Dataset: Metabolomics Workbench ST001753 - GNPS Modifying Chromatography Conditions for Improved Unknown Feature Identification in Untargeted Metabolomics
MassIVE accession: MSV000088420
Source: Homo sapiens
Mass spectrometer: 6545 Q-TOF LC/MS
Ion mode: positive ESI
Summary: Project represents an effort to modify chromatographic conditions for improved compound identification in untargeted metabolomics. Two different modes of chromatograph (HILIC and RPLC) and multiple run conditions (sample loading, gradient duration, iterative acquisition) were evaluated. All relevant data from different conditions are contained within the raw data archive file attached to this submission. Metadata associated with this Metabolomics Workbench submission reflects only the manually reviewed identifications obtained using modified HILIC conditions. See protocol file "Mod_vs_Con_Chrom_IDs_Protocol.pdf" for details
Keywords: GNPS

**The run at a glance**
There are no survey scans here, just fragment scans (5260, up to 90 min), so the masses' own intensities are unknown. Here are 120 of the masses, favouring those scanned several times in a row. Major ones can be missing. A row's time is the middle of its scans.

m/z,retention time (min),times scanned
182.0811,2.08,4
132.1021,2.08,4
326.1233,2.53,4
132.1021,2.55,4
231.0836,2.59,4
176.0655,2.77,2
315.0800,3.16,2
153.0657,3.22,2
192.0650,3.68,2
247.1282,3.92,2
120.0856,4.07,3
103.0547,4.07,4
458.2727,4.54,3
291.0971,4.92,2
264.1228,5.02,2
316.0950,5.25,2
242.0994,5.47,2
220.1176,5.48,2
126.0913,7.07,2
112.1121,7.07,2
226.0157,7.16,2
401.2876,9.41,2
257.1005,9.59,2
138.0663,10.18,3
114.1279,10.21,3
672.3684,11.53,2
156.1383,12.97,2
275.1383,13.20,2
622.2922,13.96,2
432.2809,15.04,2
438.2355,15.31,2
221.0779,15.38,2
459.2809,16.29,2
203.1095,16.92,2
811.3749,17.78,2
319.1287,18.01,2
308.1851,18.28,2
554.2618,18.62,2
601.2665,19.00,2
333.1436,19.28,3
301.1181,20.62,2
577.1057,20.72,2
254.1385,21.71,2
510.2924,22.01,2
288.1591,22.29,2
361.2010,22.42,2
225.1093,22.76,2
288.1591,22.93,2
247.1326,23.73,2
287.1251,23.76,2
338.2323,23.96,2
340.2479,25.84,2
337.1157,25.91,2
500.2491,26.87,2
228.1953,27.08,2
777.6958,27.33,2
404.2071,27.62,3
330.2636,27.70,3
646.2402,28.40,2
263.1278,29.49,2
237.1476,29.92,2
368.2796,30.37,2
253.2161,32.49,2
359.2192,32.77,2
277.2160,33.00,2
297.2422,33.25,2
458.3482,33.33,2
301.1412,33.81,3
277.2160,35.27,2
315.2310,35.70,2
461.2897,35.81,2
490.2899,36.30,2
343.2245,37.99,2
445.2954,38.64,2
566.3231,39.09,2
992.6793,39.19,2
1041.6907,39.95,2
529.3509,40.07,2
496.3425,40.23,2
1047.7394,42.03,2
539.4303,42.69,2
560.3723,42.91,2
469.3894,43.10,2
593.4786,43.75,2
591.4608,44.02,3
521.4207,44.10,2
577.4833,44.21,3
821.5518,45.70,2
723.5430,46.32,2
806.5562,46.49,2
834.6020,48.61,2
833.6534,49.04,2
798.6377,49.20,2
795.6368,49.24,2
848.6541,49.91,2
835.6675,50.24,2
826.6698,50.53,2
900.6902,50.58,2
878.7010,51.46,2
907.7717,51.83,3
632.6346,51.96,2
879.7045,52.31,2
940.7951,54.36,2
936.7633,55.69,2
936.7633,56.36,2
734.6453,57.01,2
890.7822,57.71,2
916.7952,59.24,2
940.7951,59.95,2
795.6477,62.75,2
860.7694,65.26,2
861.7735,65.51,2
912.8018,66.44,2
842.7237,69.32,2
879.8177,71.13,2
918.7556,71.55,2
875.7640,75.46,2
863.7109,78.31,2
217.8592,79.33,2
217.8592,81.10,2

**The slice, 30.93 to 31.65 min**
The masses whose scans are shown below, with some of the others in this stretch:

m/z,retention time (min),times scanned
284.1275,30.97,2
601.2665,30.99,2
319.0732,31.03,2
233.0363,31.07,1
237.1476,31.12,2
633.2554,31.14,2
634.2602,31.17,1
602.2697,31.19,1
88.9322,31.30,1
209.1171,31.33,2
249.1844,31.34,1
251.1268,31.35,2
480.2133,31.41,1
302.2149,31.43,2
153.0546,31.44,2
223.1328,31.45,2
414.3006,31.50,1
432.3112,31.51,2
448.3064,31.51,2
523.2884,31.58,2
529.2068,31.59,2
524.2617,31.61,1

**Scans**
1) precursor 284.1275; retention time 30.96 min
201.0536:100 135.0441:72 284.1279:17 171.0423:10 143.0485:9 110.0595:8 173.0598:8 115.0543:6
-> Level 3: related to the [M+H]+ ion of Piperine, O=C(C=CC=Cc1ccc2c(c1)OCO2)N1CCCCC1, with -H2 (-2.0157 Da). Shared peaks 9, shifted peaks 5. So [M+H]+ of C17H17NO3. Likely change: two fewer hydrogens (one more ring or double bond).
Peaks: 284.1279 C17H18NO3+ (precursor) | 201.0536 C12H9O3+ (C5H9N lost) | 173.0598 C11H9O2+ | 143.0485 C10H7O+ | 135.0441 C8H7O2+ | 115.0543 C9H7+ | 110.0595 C6H8NO+

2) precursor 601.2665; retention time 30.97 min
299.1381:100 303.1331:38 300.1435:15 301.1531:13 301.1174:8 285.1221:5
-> The ion is C33H37N4O7+. Likely class: Tetrapyrroles and derivatives.
Peaks: 303.1331 C16H19N2O4+ | 301.1531 C17H21N2O3+ | 301.1174 C16H17N2O4+ | 299.1381 C17H19N2O3+ | 285.1221 C16H17N2O3+

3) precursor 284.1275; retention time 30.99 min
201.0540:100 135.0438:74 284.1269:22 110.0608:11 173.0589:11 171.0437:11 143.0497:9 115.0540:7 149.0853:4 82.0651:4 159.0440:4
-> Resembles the [M+H]+ spectrum of Piperine (O=C(C=CC=Cc1ccc2c(c1)OCO2)N1CCCCC1, m/z 286.1438); the precursor differs by -H2. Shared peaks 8, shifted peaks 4. That gives C17H17NO3 ([M+H]+). Most simply two fewer hydrogens (one more ring or double bond), position undetermined. The formula is firmer than the structure.
Peaks: 284.1269 C17H18NO3+ (precursor) | 201.0540 C12H9O3+ (C5H9N lost) | 173.0589 C11H9O2+ | 171.0437 C11H7O2+ | 159.0440 C10H7O2+ | 143.0497 C10H7O+ | 135.0438 C8H7O2+ | 115.0540 C9H7+ | 82.0651 C5H8N+

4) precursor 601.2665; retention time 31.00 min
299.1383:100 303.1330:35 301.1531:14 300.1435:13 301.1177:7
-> The ion is C33H37N4O7+. Likely class: Tetrapyrroles and derivatives.
Peaks: 303.1330 C16H19N2O4+ | 301.1531 C17H21N2O3+ | 301.1177 C16H17N2O4+ | 299.1383 C17H19N2O3+

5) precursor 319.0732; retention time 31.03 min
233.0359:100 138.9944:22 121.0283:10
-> Best structure, with high confidence: Fenofibric acid, CC(C)(Oc1ccc(C(=O)c2ccc(Cl)cc2)cc1)C(=O)O (C17H15ClO4, [M+H]+).
Peaks: 233.0359 C13H10ClO2+ from *Oc1ccc(C(=O)c2ccc(Cl)cc2)cc1 | 138.9944 C7H4ClO+ from *C(=O)c1ccc(Cl)cc1 | 121.0283 C7H5O2+
Ranked candidates for C17H15ClO4 [M+H]+: Fenofibric acid, CC(C)(Oc1ccc(C(=O)c2ccc(Cl)cc2)cc1)C(=O)O 0.97 | not listed 0.03

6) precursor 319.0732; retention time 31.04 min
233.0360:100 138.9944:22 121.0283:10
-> Best structure, with high confidence: Fenofibric acid, CC(C)(Oc1ccc(C(=O)c2ccc(Cl)cc2)cc1)C(=O)O (C17H15ClO4, [M+H]+). Likely class: Benzene and substituted derivatives.
Peaks: 233.0360 C13H10ClO2+ from *Oc1ccc(C(=O)c2ccc(Cl)cc2)cc1 | 138.9944 C7H4ClO+ from *C(=O)c1ccc(Cl)cc1 | 121.0283 C7H5O2+
Ranked candidates for C17H15ClO4 [M+H]+: Fenofibric acid, CC(C)(Oc1ccc(C(=O)c2ccc(Cl)cc2)cc1)C(=O)O 0.97 | not listed 0.03

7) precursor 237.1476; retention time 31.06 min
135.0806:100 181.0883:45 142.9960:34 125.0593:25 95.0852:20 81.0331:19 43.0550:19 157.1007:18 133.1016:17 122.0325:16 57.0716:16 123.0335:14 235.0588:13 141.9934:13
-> Tentative composition C14H21O3+. The call may need more than this one scan.
Peaks: 157.1007 C12H13+ | 135.0806 C9H11O+ | 133.1016 C10H13+ | 125.0593 C7H9O2+ | 95.0852 C7H11+ | 81.0331 C5H5O+ | 43.0550 C3H7+

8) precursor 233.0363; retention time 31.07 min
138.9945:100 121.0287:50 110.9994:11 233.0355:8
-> Likely formula C13H9ClO2 ([M+H]+, ion C13H10ClO2+). Likely class: Benzene and substituted derivatives.
Peaks: 233.0355 C13H10ClO2+ (precursor) | 138.9945 C7H4ClO+ (C6H6O lost) | 121.0287 C7H5O2+ | 110.9994 C6H4Cl+
Ranked candidates for C13H9ClO2 [M+H]+: 4-Chloro-4'-hydroxybenzophenone, O=C(c1ccc(O)cc1)c1ccc(Cl)cc1 0.07 | (4-chlorophenyl)-(2-hydroxyphenyl)methanone, O=C(c1ccc(Cl)cc1)c1ccccc1O 0.04 | not listed 0.89

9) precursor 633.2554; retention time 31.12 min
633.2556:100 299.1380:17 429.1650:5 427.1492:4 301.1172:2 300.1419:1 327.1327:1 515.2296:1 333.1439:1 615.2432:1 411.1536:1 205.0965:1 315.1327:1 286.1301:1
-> Tentative composition C33H37N4O9+.
Peaks: 633.2556 C33H37N4O9+ (precursor) | 615.2432 C33H35N4O8+ (H2O lost) | 429.1650 C22H25N2O7+ | 427.1492 C22H23N2O7+ | 411.1536 C22H23N2O6+ | 333.1439 C17H21N2O5+ | 327.1327 C18H19N2O4+ | 315.1327 C17H19N2O4+ | 301.1172 C16H17N2O4+ | 299.1380 C17H19N2O3+ | 205.0965 C11H13N2O2+

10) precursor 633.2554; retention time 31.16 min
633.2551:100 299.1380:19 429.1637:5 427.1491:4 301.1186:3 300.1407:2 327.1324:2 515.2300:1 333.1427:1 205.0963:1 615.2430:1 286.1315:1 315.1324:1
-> Tentative composition C33H37N4O9+.
Peaks: 633.2551 C33H37N4O9+ (precursor) | 615.2430 C33H35N4O8+ (H2O lost) | 429.1637 C22H25N2O7+ | 427.1491 C22H23N2O7+ | 333.1427 C17H21N2O5+ | 327.1324 C18H19N2O4+ | 315.1324 C17H19N2O4+ | 301.1186 C16H17N2O4+ | 299.1380 C17H19N2O3+ | 205.0963 C11H13N2O2+

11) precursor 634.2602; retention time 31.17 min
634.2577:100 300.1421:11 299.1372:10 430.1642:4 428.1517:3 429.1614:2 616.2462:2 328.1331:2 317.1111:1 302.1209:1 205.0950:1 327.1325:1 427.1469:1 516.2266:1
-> Precursor loses H2O to 616.2462. Ranked ion formulas (unconfirmed): C30H40N3O12+, score 0.10. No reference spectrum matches.

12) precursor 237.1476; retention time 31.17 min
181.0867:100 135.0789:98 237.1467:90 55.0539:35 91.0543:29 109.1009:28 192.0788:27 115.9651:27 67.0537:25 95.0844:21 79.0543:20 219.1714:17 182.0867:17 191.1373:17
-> Tentative composition C14H21O3+. The call may need more than this one scan.

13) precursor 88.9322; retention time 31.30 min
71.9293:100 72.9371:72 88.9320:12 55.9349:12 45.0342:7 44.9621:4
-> Reads as inorganic or metal-containing ion.

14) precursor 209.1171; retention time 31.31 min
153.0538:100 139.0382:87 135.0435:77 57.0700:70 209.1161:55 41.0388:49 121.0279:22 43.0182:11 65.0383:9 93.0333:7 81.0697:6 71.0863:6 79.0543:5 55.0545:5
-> The ion is C12H17O3+.
Peaks: 209.1161 C12H17O3+ (precursor) | 153.0538 C8H9O3+ (C4H8 lost) | 139.0382 C7H7O3+ (C5H10 lost) | 135.0435 C8H7O2+ (C4H10O lost) | 121.0279 C7H5O2+ (C5H12O lost) | 93.0333 C6H5O+ | 81.0697 C6H9+ | 79.0543 C6H7+ | 71.0863 C5H11+ | 65.0383 C5H5+ | 57.0700 C4H9+ | 55.0545 C4H7+ | 43.0182 C2H3O+ | 41.0388 C3H5+

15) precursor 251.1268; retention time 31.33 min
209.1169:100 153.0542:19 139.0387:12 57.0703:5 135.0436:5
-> The ion is C14H19O4+.
Peaks: 209.1169 C12H17O3+ (C2H2O lost) | 153.0542 C8H9O3+ (C6H10O lost) | 139.0387 C7H7O3+ | 135.0436 C8H7O2+ | 57.0703 C4H9+
Ranked candidates: CCCCCc1oc(CCC(=O)O)c(C(=O)O)c1C as [M+H-H2O]+ 0.12 | (7-methoxy-2,2-dimethyl-3,4-dihydrochromen-6-yl) acetate, COc1cc2c(cc1OC(C)=O)CCC(C)(C)O2 as [M+H]+ 0.10 | not listed 0.78

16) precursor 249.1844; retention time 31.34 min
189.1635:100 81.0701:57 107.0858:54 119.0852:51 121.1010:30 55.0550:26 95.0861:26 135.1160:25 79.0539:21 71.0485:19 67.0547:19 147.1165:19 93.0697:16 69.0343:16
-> The ion is C16H25O2+.
Peaks: 189.1635 C14H21+ (C2H4O2 lost) | 147.1165 C11H15+ | 135.1160 C10H15+ | 121.1010 C9H13+ | 119.0852 C9H11+ | 107.0858 C8H11+ | 95.0861 C7H11+ | 93.0697 C7H9+ | 81.0701 C6H9+ | 79.0539 C6H7+ | 71.0485 C4H7O+ | 69.0343 C4H5O+ | 67.0547 C5H7+ | 55.0550 C4H7+

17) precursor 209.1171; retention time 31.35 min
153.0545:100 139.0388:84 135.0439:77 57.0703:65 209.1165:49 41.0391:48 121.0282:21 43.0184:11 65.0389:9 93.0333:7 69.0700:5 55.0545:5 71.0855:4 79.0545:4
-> The ion is C12H17O3+.
Peaks: 209.1165 C12H17O3+ (precursor) | 153.0545 C8H9O3+ (C4H8 lost) | 139.0388 C7H7O3+ (C5H10 lost) | 135.0439 C8H7O2+ (C4H10O lost) | 121.0282 C7H5O2+ (C5H12O lost) | 93.0333 C6H5O+ | 79.0545 C6H7+ | 71.0855 C5H11+ | 69.0700 C5H9+ | 65.0389 C5H5+ | 57.0703 C4H9+ | 55.0545 C4H7+ | 43.0184 C2H3O+ | 41.0391 C3H5+

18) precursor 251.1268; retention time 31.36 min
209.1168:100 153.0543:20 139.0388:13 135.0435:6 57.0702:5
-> The ion is C14H19O4+.
Peaks: 209.1168 C12H17O3+ (C2H2O lost) | 153.0543 C8H9O3+ (C6H10O lost) | 139.0388 C7H7O3+ | 135.0435 C8H7O2+ | 57.0702 C4H9+
Ranked candidates: CCCCCc1oc(CCC(=O)O)c(C(=O)O)c1C as [M+H-H2O]+ 0.12 | (7-methoxy-2,2-dimethyl-3,4-dihydrochromen-6-yl) acetate, COc1cc2c(cc1OC(C)=O)CCC(C)(C)O2 as [M+H]+ 0.10 | not listed 0.78

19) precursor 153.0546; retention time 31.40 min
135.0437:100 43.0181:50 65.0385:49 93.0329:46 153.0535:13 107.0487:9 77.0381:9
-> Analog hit: Vanylglycol | COc1cc(C(O)CO)ccc1O | [M+H-H2O]+ | delta -14.0157 | -CH2. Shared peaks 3, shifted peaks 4. Ion formula C8H9O3+. The link is tentative.
Peaks: 153.0535 C8H9O3+ (precursor) | 135.0437 C8H7O2+ (H2O lost) | 107.0487 C7H7O+ (CH2O2 lost) | 93.0329 C6H5O+ (C2H4O2 lost) | 77.0381 C6H5+ (C2H4O3 lost) | 65.0385 C5H5+ (C3H4O3 lost)

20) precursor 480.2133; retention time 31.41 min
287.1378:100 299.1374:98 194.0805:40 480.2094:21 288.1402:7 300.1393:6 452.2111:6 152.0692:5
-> Likely formula C26H29N3O6 ([M+H]+, ion C26H30N3O6+). Likely class: Tetrapyrroles and derivatives.
Peaks: 480.2094 C26H30N3O6+ (precursor) | 299.1374 C17H19N2O3+ | 287.1378 C16H19N2O3+ | 194.0805 C10H12NO3+
Ranked candidates for C26H29N3O6 [M+H]+: C=CC1=C(C)C(=Cc2[nH]c(Cc3[nH]c(C=O)c(C)c3CCC(=O)O)c(CCC(=O)O)c2C)NC1=O 0.12 | C=CC1=C(C)C(=O)NC1=Cc1[nH]c(Cc2[nH]c(C=O)c(C)c2CCC(=O)O)c(CCC(=O)O)c1C 0.12 | not listed 0.76

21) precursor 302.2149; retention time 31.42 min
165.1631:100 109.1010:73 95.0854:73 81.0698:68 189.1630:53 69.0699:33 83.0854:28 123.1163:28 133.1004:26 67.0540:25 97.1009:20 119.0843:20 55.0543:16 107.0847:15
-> Tentative composition C16H32NO2S+.
Peaks: 189.1630 C14H21+ | 165.1631 C12H21+ | 133.1004 C10H13+ | 123.1163 C9H15+ | 119.0843 C9H11+ | 109.1010 C8H13+ | 107.0847 C8H11+ | 97.1009 C7H13+ | 95.0854 C7H11+ | 83.0854 C6H11+ | 81.0698 C6H9+ | 69.0699 C5H9+ | 67.0540 C5H7+ | 55.0543 C4H7+

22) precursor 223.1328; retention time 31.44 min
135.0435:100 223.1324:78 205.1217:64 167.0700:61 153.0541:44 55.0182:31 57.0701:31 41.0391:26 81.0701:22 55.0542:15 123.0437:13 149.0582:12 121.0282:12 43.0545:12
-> The ion is C13H19O3+.
Peaks: 223.1324 C13H19O3+ (precursor) | 205.1217 C13H17O2+ (H2O lost) | 167.0700 C9H11O3+ (C4H8 lost) | 153.0541 C8H9O3+ (C5H10 lost) | 135.0435 C8H7O2+ (C5H12O lost) | 123.0437 C7H7O2+ | 121.0282 C7H5O2+ | 81.0701 C6H9+ | 57.0701 C4H9+ | 55.0542 C4H7+ | 55.0182 C3H3O+ | 43.0545 C3H7+ | 41.0391 C3H5+

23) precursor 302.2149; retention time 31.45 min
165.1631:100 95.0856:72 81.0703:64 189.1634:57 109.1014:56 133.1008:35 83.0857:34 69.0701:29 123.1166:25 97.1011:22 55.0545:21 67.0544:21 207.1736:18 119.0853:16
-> Tentative composition C16H32NO2S+.
Peaks: 207.1736 C14H23O+ | 189.1634 C14H21+ | 165.1631 C12H21+ | 133.1008 C10H13+ | 123.1166 C9H15+ | 119.0853 C9H11+ | 109.1014 C8H13+ | 97.1011 C7H13+ | 95.0856 C7H11+ | 83.0857 C6H11+ | 81.0703 C6H9+ | 69.0701 C5H9+ | 67.0544 C5H7+ | 55.0545 C4H7+

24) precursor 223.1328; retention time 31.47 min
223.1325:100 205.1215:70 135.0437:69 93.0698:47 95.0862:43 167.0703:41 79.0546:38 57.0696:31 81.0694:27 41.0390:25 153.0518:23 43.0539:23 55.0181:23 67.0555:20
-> The ion is C13H19O3+.
Peaks: 223.1325 C13H19O3+ (precursor) | 205.1215 C13H17O2+ (H2O lost) | 167.0703 C9H11O3+ (C4H8 lost) | 135.0437 C8H7O2+ (C5H12O lost) | 95.0862 C7H11+ | 93.0698 C7H9+ | 81.0694 C6H9+ | 79.0546 C6H7+ | 57.0696 C4H9+ | 55.0181 C3H3O+ | 43.0539 C3H7+ | 41.0390 C3H5+

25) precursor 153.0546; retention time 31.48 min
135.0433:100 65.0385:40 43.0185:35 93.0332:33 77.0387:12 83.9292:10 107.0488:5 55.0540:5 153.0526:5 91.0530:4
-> The ion is C8H9O3+.
Peaks: 153.0526 C8H9O3+ (precursor) | 135.0433 C8H7O2+ (H2O lost) | 107.0488 C7H7O+ (CH2O2 lost) | 93.0332 C6H5O+ (C2H4O2 lost) | 77.0387 C6H5+ (C2H4O3 lost) | 65.0385 C5H5+ (C3H4O3 lost) | 55.0540 C4H7+ (C4H2O3 lost) | 43.0185 C2H3O+

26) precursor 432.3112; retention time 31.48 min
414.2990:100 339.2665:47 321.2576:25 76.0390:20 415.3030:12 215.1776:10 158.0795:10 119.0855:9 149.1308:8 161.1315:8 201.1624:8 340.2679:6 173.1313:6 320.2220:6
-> The ion is C26H42NO4+. Likely class: Steroids and steroid derivatives.
Peaks: 414.2990 C26H40NO3+ (H2O lost) | 339.2665 C24H35O+ (C2H7NO3 lost) | 321.2576 C24H33+ | 320.2220 C19H30NO3+ | 201.1624 C15H21+ | 173.1313 C13H17+ | 161.1315 C12H17+ | 119.0855 C9H11+ | 76.0390 C2H6NO2+

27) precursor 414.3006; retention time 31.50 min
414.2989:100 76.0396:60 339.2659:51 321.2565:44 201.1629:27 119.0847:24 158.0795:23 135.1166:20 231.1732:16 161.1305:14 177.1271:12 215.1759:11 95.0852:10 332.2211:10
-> The ion is C26H40NO3+. Likely class: Steroids and steroid derivatives.
Peaks: 414.2989 C26H40NO3+ (precursor) | 339.2659 C24H35O+ (C2H5NO2 lost) | 332.2211 C20H30NO3+ (C6H10 lost) | 321.2565 C24H33+ (C2H7NO3 lost) | 231.1732 C16H23O+ | 201.1629 C15H21+ | 177.1271 C12H17O+ | 135.1166 C10H15+ | 119.0847 C9H11+ | 95.0852 C7H11+ | 76.0396 C2H6NO2+

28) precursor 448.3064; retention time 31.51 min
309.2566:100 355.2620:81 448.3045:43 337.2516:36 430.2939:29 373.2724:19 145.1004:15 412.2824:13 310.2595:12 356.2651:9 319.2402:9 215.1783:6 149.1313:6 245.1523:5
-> The ion is C26H42NO5+. Likely class: Steroids and steroid derivatives.
Peaks: 448.3045 C26H42NO5+ (precursor) | 430.2939 C26H40NO4+ (H2O lost) | 412.2824 C26H38NO3+ (2 H2O lost) | 373.2724 C24H37O3+ (C2H5NO2 lost) | 355.2620 C24H35O2+ (C2H7NO3 lost) | 337.2516 C24H33O+ | 319.2402 C24H31+ | 309.2566 C23H33+ | 245.1523 C16H21O2+ | 215.1783 C16H23+ | 149.1313 C11H17+ | 145.1004 C11H13+

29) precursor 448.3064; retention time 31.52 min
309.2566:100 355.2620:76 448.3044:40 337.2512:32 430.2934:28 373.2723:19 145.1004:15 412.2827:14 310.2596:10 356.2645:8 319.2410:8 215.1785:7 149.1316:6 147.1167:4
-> The ion is C26H42NO5+.
Peaks: 448.3044 C26H42NO5+ (precursor) | 430.2934 C26H40NO4+ (H2O lost) | 412.2827 C26H38NO3+ (2 H2O lost) | 373.2723 C24H37O3+ (C2H5NO2 lost) | 355.2620 C24H35O2+ (C2H7NO3 lost) | 337.2512 C24H33O+ | 319.2410 C24H31+ | 309.2566 C23H33+ | 215.1785 C16H23+ | 149.1316 C11H17+ | 147.1167 C11H15+ | 145.1004 C11H13+

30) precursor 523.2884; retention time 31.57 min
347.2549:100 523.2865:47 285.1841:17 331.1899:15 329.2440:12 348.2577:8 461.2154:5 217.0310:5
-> Likely formula C26H44O9 ([M+Na]+, ion C26H44NaO9+).
Peaks: 523.2865 C26H44NaO9+ (precursor) | 347.2549 C20H36NaO3+ | 329.2440 C20H34NaO2+ | 285.1841 C19H25O2+ | 217.0310 C6H10NaO7+

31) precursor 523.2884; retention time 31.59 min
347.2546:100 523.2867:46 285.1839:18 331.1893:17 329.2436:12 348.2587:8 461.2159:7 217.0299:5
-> Likely formula C26H44O9 ([M+Na]+, ion C26H44NaO9+).
Peaks: 523.2867 C26H44NaO9+ (precursor) | 347.2546 C20H36NaO3+ | 329.2436 C20H34NaO2+ | 285.1839 C19H25O2+

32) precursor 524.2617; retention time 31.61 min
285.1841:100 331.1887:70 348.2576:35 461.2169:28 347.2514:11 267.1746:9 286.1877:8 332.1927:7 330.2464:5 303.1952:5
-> Ranked ion formulas (unconfirmed): C26H42N3O4S2+, score 0.19. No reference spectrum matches.

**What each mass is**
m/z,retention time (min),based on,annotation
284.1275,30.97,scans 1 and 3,probably C17H17NO3 [M+H]+
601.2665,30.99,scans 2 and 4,C33H37N4O7+
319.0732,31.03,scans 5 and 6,"Fenofibric acid, C17H15ClO4 [M+H]+"
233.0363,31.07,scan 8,probably C13H9ClO2 [M+H]+
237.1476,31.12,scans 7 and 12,tentatively C14H21O3+
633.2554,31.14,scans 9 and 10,tentatively C33H37N4O9+
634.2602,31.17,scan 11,unknown
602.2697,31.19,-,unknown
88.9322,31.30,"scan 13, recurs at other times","probably an inorganic or metal-containing ion (perhaps background, or a peak's tail)"
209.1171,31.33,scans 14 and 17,C12H17O3+
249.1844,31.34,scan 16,C16H25O2+
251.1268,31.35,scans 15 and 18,C14H19O4+
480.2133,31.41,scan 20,probably C26H29N3O6 [M+H]+
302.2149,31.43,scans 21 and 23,tentatively C16H32NO2S+
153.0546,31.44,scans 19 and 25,C8H9O3+
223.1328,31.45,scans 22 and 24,C13H19O3+
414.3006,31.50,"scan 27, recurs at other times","C26H40NO3+ (perhaps background, or a peak's tail)"
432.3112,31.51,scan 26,C26H42NO4+
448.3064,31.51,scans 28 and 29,C26H42NO5+
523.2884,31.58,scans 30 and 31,probably C26H44O9 [M+Na]+
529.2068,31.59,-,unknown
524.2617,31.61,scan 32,unknown